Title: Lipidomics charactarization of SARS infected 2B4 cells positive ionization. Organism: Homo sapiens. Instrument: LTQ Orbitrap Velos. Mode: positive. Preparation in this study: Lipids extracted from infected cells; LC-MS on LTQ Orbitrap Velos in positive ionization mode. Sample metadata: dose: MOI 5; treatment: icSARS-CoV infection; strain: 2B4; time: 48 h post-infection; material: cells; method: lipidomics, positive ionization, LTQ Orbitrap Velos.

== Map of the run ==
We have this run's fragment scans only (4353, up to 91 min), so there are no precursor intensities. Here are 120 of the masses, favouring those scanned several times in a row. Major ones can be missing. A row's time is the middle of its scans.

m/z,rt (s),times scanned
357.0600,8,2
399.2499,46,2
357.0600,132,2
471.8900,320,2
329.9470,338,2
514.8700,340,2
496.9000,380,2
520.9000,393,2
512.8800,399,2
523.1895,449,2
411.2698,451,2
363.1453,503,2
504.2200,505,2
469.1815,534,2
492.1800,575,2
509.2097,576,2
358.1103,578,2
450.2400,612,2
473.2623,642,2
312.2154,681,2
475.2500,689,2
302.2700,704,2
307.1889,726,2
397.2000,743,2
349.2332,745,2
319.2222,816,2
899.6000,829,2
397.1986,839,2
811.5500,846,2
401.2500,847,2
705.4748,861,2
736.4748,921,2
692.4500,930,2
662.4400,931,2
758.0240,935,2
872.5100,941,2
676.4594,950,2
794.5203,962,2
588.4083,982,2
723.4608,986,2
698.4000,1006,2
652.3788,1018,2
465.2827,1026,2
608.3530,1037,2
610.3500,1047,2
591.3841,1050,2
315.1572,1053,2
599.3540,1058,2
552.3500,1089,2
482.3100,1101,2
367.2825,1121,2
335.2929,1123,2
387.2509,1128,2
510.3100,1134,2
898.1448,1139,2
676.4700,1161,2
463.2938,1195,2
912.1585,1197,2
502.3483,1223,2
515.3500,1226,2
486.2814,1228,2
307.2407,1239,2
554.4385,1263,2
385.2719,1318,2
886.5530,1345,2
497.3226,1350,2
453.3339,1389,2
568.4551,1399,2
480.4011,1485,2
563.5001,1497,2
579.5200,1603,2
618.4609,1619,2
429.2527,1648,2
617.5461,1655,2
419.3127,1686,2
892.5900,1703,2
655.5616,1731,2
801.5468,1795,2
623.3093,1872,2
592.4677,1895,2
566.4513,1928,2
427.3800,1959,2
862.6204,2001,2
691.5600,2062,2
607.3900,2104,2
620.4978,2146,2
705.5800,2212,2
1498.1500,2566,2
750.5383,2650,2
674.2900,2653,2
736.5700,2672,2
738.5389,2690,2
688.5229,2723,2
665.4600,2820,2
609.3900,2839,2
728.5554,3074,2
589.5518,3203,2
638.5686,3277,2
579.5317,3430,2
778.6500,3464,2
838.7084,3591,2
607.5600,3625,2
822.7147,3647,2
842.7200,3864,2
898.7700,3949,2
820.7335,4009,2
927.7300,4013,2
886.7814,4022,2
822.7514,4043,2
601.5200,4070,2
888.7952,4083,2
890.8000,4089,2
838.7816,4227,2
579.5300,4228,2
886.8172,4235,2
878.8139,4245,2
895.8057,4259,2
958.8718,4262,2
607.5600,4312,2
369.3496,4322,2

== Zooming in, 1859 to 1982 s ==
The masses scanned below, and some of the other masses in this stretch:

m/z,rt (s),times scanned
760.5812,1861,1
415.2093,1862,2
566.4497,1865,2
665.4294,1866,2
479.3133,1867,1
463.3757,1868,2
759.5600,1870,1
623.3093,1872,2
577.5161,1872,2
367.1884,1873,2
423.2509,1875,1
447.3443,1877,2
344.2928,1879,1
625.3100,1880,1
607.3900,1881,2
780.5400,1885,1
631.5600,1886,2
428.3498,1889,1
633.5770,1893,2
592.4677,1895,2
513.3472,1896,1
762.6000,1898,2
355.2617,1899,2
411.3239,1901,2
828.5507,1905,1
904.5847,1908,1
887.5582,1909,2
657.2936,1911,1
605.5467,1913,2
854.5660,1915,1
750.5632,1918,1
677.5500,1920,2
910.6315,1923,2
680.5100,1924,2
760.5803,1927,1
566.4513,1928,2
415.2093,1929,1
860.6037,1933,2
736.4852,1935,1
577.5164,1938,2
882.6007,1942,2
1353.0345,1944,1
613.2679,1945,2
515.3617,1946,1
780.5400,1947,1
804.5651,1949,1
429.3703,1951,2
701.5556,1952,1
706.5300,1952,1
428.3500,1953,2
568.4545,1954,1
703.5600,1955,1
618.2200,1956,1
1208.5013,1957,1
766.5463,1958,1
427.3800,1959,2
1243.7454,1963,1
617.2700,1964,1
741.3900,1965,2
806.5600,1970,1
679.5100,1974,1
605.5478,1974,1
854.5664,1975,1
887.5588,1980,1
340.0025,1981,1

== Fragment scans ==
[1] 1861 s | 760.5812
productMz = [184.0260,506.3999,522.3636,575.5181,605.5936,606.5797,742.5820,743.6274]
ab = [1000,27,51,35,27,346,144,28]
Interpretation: Ion formula probably C42H83NO8P+. This scan alone may not settle the call. Much of the strong signal is not assigned to this ion.

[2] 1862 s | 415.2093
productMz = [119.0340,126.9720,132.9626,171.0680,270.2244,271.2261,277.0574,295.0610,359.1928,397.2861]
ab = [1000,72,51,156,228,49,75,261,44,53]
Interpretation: Ion formula probably C24H31O6+. This scan alone may not settle the call.
Chance of each structure for C24H30O6 [M+H]+:
  11% Dimethyldibenzylidene sorbitol, Cc1ccc(C2OC3COC(c4ccc(C)c(C)c4)OC3C(C(O)CO)O2)cc1C
  6% CCc1ccc(C2OC3COC(c4ccc(CC)cc4)OC3C(C(O)CO)O2)cc1
  83% something else
Peak formulas, by exact mass:
  119.0340 C4H7O4+

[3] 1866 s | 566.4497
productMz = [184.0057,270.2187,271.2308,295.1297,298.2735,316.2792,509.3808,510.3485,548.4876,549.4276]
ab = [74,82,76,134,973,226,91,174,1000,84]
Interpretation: Composition C30H65NO6P+; not identified further. This scan alone may not settle the call.

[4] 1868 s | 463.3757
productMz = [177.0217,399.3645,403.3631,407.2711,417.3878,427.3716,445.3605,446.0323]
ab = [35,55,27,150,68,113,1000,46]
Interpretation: Composition C29H51O4+; not identified further. This scan alone may not settle the call.

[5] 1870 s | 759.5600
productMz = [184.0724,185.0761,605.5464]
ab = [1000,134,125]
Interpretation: Ranked ion formulas (unconfirmed): C41H80N2O8P+ 0.68. If right, neutral C41H79N2O8P, [M+H]+. Assuming C41H80N2O8P+: fragment formulas: 605.5464 C39H73O4+, 184.0724 C5H15NO4P+.

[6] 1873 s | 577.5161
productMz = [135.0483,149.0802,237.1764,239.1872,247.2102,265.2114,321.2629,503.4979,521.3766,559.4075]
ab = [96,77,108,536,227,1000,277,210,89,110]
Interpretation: Composition C37H69O4+; not identified further. This scan alone may not settle the call. Much of the strong signal is not assigned to this ion.

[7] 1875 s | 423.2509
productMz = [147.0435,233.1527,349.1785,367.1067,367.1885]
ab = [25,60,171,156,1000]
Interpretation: Ranked ion formulas (unconfirmed): C27H35O4+ 0.79. Assuming C27H35O4+: assigned product ions: 367.1885 C23H27O4+, 349.1785 C23H25O3+, 233.1527 C15H21O2+. Losses from the precursor: C4H8 to 367.1885.

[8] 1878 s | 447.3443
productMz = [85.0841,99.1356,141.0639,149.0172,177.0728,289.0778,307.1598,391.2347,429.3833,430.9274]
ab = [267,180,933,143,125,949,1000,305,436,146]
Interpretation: Ion formula probably C28H47O4+. Much of the strong signal is not assigned to this ion.

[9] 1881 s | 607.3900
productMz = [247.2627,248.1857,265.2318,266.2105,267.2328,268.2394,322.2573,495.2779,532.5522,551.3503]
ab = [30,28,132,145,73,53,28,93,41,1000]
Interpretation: Ion formula probably C38H56O4P+. This scan alone may not settle the call.

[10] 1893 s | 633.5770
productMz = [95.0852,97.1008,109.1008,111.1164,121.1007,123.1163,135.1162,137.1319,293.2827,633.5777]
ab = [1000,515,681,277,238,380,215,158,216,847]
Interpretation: Ion formula probably C41H77O4+.
Peak formulas, by exact mass:
  633.5777 precursor
  293.2827 C20H37O+
  137.1319 C10H17+
  135.1162 C10H15+
  123.1163 C9H15+
  121.1007 C9H13+
  111.1164 C8H15+
  109.1008 C8H13+
  97.1008 C7H13+
  95.0852 C7H11+

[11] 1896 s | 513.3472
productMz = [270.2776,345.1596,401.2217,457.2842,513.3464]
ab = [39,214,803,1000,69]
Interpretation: Ion formula probably C32H50O3P+.
Chance of each structure for C32H49O3P [M+H]+:
  12% CC(C)COp1oc2c(C(C)(C)C)cc(C(C)(C)C)cc2c2cc(C(C)(C)C)cc(C(C)(C)C)c2o1
  8% CCCCOp1oc2c(C(C)(C)C)cc(C(C)(C)C)cc2c2cc(C(C)(C)C)cc(C(C)(C)C)c2o1 (in silico)
  4% CC(C)COp1oc2c(CC(C)C)cc(CC(C)C)cc2c2cc(CC(C)C)cc(CC(C)C)c2o1
  76% something else
Peak formulas, by exact mass:
  513.3464 precursor
  457.2842 C28H42O3P+ (C4H8 lost)
  401.2217 C24H34O3P+ (C8H16 lost)
  345.1596 C20H26O3P+ (C12H24 lost)

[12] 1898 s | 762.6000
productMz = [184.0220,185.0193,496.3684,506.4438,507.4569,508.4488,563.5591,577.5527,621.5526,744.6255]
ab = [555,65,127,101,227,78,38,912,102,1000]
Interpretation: Composition C42H85NO8P+; not identified further. This scan alone may not settle the call.

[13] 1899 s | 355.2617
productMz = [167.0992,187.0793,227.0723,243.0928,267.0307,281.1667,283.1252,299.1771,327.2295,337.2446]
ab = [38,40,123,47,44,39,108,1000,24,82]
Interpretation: Ion formula probably C24H35O2+. This scan alone may not settle the call. Much of the strong signal is not assigned to this ion.

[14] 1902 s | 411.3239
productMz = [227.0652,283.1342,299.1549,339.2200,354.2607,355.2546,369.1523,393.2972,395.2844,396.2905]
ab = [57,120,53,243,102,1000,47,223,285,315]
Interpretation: Ion formula probably C28H43O2+. This scan alone may not settle the call. Much of the strong signal is not assigned to this ion.

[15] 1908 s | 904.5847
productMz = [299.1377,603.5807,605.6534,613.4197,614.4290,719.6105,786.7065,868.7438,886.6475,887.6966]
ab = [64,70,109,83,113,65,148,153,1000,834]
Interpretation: Ion formula probably C47H87NO13P+. Much of the strong signal is not assigned to this ion.

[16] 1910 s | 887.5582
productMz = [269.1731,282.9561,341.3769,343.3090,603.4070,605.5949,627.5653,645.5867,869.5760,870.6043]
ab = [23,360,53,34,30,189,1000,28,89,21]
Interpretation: Ion C45H85NaO13P+, likely [M+Na]+ of C45H85O13P; structure open. Likely class: Glycerophospholipids. This scan alone may not settle the call.
Peak formulas, by exact mass:
  341.3769 C23H49O+

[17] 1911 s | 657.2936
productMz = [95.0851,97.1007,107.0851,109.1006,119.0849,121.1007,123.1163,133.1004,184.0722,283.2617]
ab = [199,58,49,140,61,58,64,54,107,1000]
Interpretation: Ranked ion formulas (unconfirmed): C28H49O17+ 0.85. If right, neutral C28H48O17, [M+H]+. Assuming C28H49O17+: fragment formulas: 283.2617 C18H35O2+, 133.1004 C10H13+, 123.1163 C9H15+, 121.1007 C9H13+, 119.0849 C9H11+, 109.1006 C8H13+, 107.0851 C8H11+, 97.1007 C7H13+, 95.0851 C7H11+.

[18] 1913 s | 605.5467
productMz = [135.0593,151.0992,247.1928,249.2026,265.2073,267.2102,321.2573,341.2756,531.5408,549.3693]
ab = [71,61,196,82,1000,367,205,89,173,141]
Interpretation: Composition C39H73O4+; not identified further. This scan alone may not settle the call.

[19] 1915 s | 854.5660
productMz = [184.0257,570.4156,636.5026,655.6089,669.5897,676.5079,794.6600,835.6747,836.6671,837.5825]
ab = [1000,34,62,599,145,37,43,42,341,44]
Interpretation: Ion formula probably C50H81NO8P+. This scan alone may not settle the call.

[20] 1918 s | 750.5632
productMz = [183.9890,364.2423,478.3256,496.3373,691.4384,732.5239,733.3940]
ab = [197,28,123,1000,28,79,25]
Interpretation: A weak lead: PC 32:0;O, C40H80NO9P, [M+H]+.
Peak formulas, by exact mass:
  496.3373 C24H51NO7P+
  478.3256 C24H49NO6P+

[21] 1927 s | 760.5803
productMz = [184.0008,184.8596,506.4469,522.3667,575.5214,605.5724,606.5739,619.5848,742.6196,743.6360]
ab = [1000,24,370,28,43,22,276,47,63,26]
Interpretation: Ion formula probably C42H83NO8P+.

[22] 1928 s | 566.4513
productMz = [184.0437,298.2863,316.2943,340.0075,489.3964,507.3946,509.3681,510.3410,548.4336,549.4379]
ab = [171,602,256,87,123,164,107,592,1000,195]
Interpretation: Composition C30H65NO6P+; not identified further. This scan alone may not settle the call.

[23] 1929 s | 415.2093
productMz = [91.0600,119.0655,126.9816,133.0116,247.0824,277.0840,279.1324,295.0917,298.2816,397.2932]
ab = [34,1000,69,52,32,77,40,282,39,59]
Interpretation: Ion formula probably C24H31O6+. This scan alone may not settle the call. Much of the strong signal is not assigned to this ion.

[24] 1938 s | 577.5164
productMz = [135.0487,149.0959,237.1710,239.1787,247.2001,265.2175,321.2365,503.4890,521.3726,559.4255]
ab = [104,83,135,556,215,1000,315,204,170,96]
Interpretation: Ion formula probably C37H69O4+.

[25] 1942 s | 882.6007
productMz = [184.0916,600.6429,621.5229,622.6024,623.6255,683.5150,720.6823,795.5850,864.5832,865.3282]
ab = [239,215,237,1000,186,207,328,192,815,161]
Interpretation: Ion formula probably C45H89NO13P+. Another ion of the same compound would help confirm this.

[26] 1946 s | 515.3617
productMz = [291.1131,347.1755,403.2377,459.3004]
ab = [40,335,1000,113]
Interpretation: [M+H]+ of C32H51O3P; a weak lead is Irgafos 38, CCOP(Oc1c(C)cc(C(C)(C)C)cc1C(C)(C)C)Oc1c(C)cc(C(C)(C)C)cc1C(C)(C)C or something close to it.
Chance of each structure for C32H51O3P [M+H]+:
  21% Irgafos 38, CCOP(Oc1c(C)cc(C(C)(C)C)cc1C(C)(C)C)Oc1c(C)cc(C(C)(C)C)cc1C(C)(C)C
  7% CCCCOP(Oc1ccc(C(C)(C)C)cc1C(C)(C)C)Oc1ccc(C(C)(C)C)cc1C(C)(C)C (in silico)
  7% tert-butyl bis(2,4-ditert-butylphenyl) phosphite, CC(C)(C)OP(Oc1ccc(C(C)(C)C)cc1C(C)(C)C)Oc1ccc(C(C)(C)C)cc1C(C)(C)C
  65% something else
Peak formulas, by exact mass:
  459.3004 C28H44O3P+ (C4H8 lost)
  403.2377 C24H36O3P+ (C8H16 lost)
  347.1755 C20H28O3P+ (C12H24 lost)

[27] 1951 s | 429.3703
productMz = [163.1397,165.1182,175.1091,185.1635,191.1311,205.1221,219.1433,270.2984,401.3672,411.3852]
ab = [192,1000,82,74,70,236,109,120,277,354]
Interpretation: Ion formula probably C29H49O2+. Much of the strong signal is not assigned to this ion.

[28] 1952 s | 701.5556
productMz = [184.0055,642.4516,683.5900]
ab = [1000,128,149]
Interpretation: Ion C39H78N2O6P+, likely [M+H]+ of C39H77N2O6P; structure open. Likely class: Sphingolipids. This scan alone may not settle the call.

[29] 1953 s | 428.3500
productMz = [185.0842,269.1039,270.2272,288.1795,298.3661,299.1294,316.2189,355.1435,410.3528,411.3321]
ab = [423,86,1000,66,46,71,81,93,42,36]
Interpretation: Ion formula probably C28H46NO2+. This scan alone may not settle the call.

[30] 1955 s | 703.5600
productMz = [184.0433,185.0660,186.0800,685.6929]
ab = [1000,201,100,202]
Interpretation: Ion formula probably C39H78N2O6P+. The selected precursor is its M+2 isotope peak.

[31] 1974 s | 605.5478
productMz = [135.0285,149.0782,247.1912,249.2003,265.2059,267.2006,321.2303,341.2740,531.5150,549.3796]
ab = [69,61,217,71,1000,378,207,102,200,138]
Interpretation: Composition C39H73O4+; not identified further. This scan alone may not settle the call.

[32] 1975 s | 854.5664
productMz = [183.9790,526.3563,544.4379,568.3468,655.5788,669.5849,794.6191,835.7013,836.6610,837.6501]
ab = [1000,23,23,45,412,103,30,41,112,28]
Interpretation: A weak lead: PC 42:10, C50H80NO8P, [M+H]+. This scan alone may not settle the call.
Peak formulas, by exact mass:
  655.5788 C47H75O+ (C3H6NO7P lost)

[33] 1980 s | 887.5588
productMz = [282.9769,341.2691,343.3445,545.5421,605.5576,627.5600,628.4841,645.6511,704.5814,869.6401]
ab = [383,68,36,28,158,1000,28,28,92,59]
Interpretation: Probably PI 38:4, C47H83O13P, as [M+H]+. This scan alone may not settle the call.

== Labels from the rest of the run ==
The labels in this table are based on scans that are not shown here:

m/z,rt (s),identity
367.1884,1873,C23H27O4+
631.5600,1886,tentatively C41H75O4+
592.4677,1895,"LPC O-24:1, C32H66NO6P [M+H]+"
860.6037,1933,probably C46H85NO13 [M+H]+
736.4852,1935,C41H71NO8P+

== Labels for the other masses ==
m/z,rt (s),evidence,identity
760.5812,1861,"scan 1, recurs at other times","tentatively C42H83NO8P+ (the spectrum may be mixed) (perhaps background, or a peak's tail)"
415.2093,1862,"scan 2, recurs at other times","tentatively C24H31O6+ (perhaps background, or a peak's tail)"
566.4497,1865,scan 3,probably C30H65NO6P+
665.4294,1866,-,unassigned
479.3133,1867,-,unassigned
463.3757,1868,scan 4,probably C29H51O4+
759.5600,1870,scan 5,unassigned
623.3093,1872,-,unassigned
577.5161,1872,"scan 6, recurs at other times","probably C37H69O4+ (the spectrum may be mixed) (perhaps background, or a peak's tail)"
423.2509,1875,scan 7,unassigned
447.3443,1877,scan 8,tentatively C28H47O4+ (the spectrum may be mixed)
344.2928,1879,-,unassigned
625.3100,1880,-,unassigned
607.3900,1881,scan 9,tentatively C38H56O4P+
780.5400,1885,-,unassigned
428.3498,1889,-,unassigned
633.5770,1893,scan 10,tentatively C41H77O4+
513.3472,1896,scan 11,tentatively C32H50O3P+
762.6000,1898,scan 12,probably C42H85NO8P+
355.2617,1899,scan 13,tentatively C24H35O2+ (the spectrum may be mixed)
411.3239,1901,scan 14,tentatively C28H43O2+ (the spectrum may be mixed)
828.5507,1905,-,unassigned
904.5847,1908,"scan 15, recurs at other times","tentatively C47H87NO13P+ (the spectrum may be mixed) (perhaps background, or a peak's tail)"
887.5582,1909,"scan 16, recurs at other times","probably C45H85O13P [M+Na]+ (perhaps background, or a peak's tail)"
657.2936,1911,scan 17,unassigned
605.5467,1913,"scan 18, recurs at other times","probably C39H73O4+ (perhaps background, or a peak's tail)"
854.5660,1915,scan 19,tentatively C50H81NO8P+
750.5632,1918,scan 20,"tentatively PC 32:0;O, C40H80NO9P [M+H]+"
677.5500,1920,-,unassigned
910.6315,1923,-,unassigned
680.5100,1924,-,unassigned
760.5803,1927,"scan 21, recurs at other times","tentatively C42H83NO8P+ (perhaps background, or a peak's tail)"
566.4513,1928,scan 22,probably C30H65NO6P+
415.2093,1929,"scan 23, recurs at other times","tentatively C24H31O6+ (the spectrum may be mixed) (perhaps background, or a peak's tail)"
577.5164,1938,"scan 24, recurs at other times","tentatively C37H69O4+ (perhaps background, or a peak's tail)"
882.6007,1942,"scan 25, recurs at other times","tentatively C45H89NO13P+ (perhaps background, or a peak's tail)"
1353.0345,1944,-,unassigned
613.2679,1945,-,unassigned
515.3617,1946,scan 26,"tentatively Irgafos 38 or an isomer, C32H51O3P [M+H]+, usually a lab contaminant"
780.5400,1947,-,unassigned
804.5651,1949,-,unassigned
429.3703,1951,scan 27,tentatively C29H49O2+ (the spectrum may be mixed)
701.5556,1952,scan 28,probably C39H77N2O6P [M+H]+
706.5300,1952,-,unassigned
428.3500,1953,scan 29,tentatively C28H46NO2+
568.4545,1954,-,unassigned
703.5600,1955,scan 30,perhaps an isotope peak of C39H78N2O6P+
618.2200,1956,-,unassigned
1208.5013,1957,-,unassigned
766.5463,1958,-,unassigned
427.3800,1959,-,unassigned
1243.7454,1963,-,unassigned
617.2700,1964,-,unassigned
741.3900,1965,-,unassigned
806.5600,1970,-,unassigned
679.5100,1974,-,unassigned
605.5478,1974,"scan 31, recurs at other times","probably C39H73O4+ (perhaps background, or a peak's tail)"
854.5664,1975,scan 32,"tentatively PC 42:10, C50H80NO8P [M+H]+"
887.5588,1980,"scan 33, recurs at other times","likely PI 38:4, C47H83O13P [M+H]+ (perhaps background, or a peak's tail)"
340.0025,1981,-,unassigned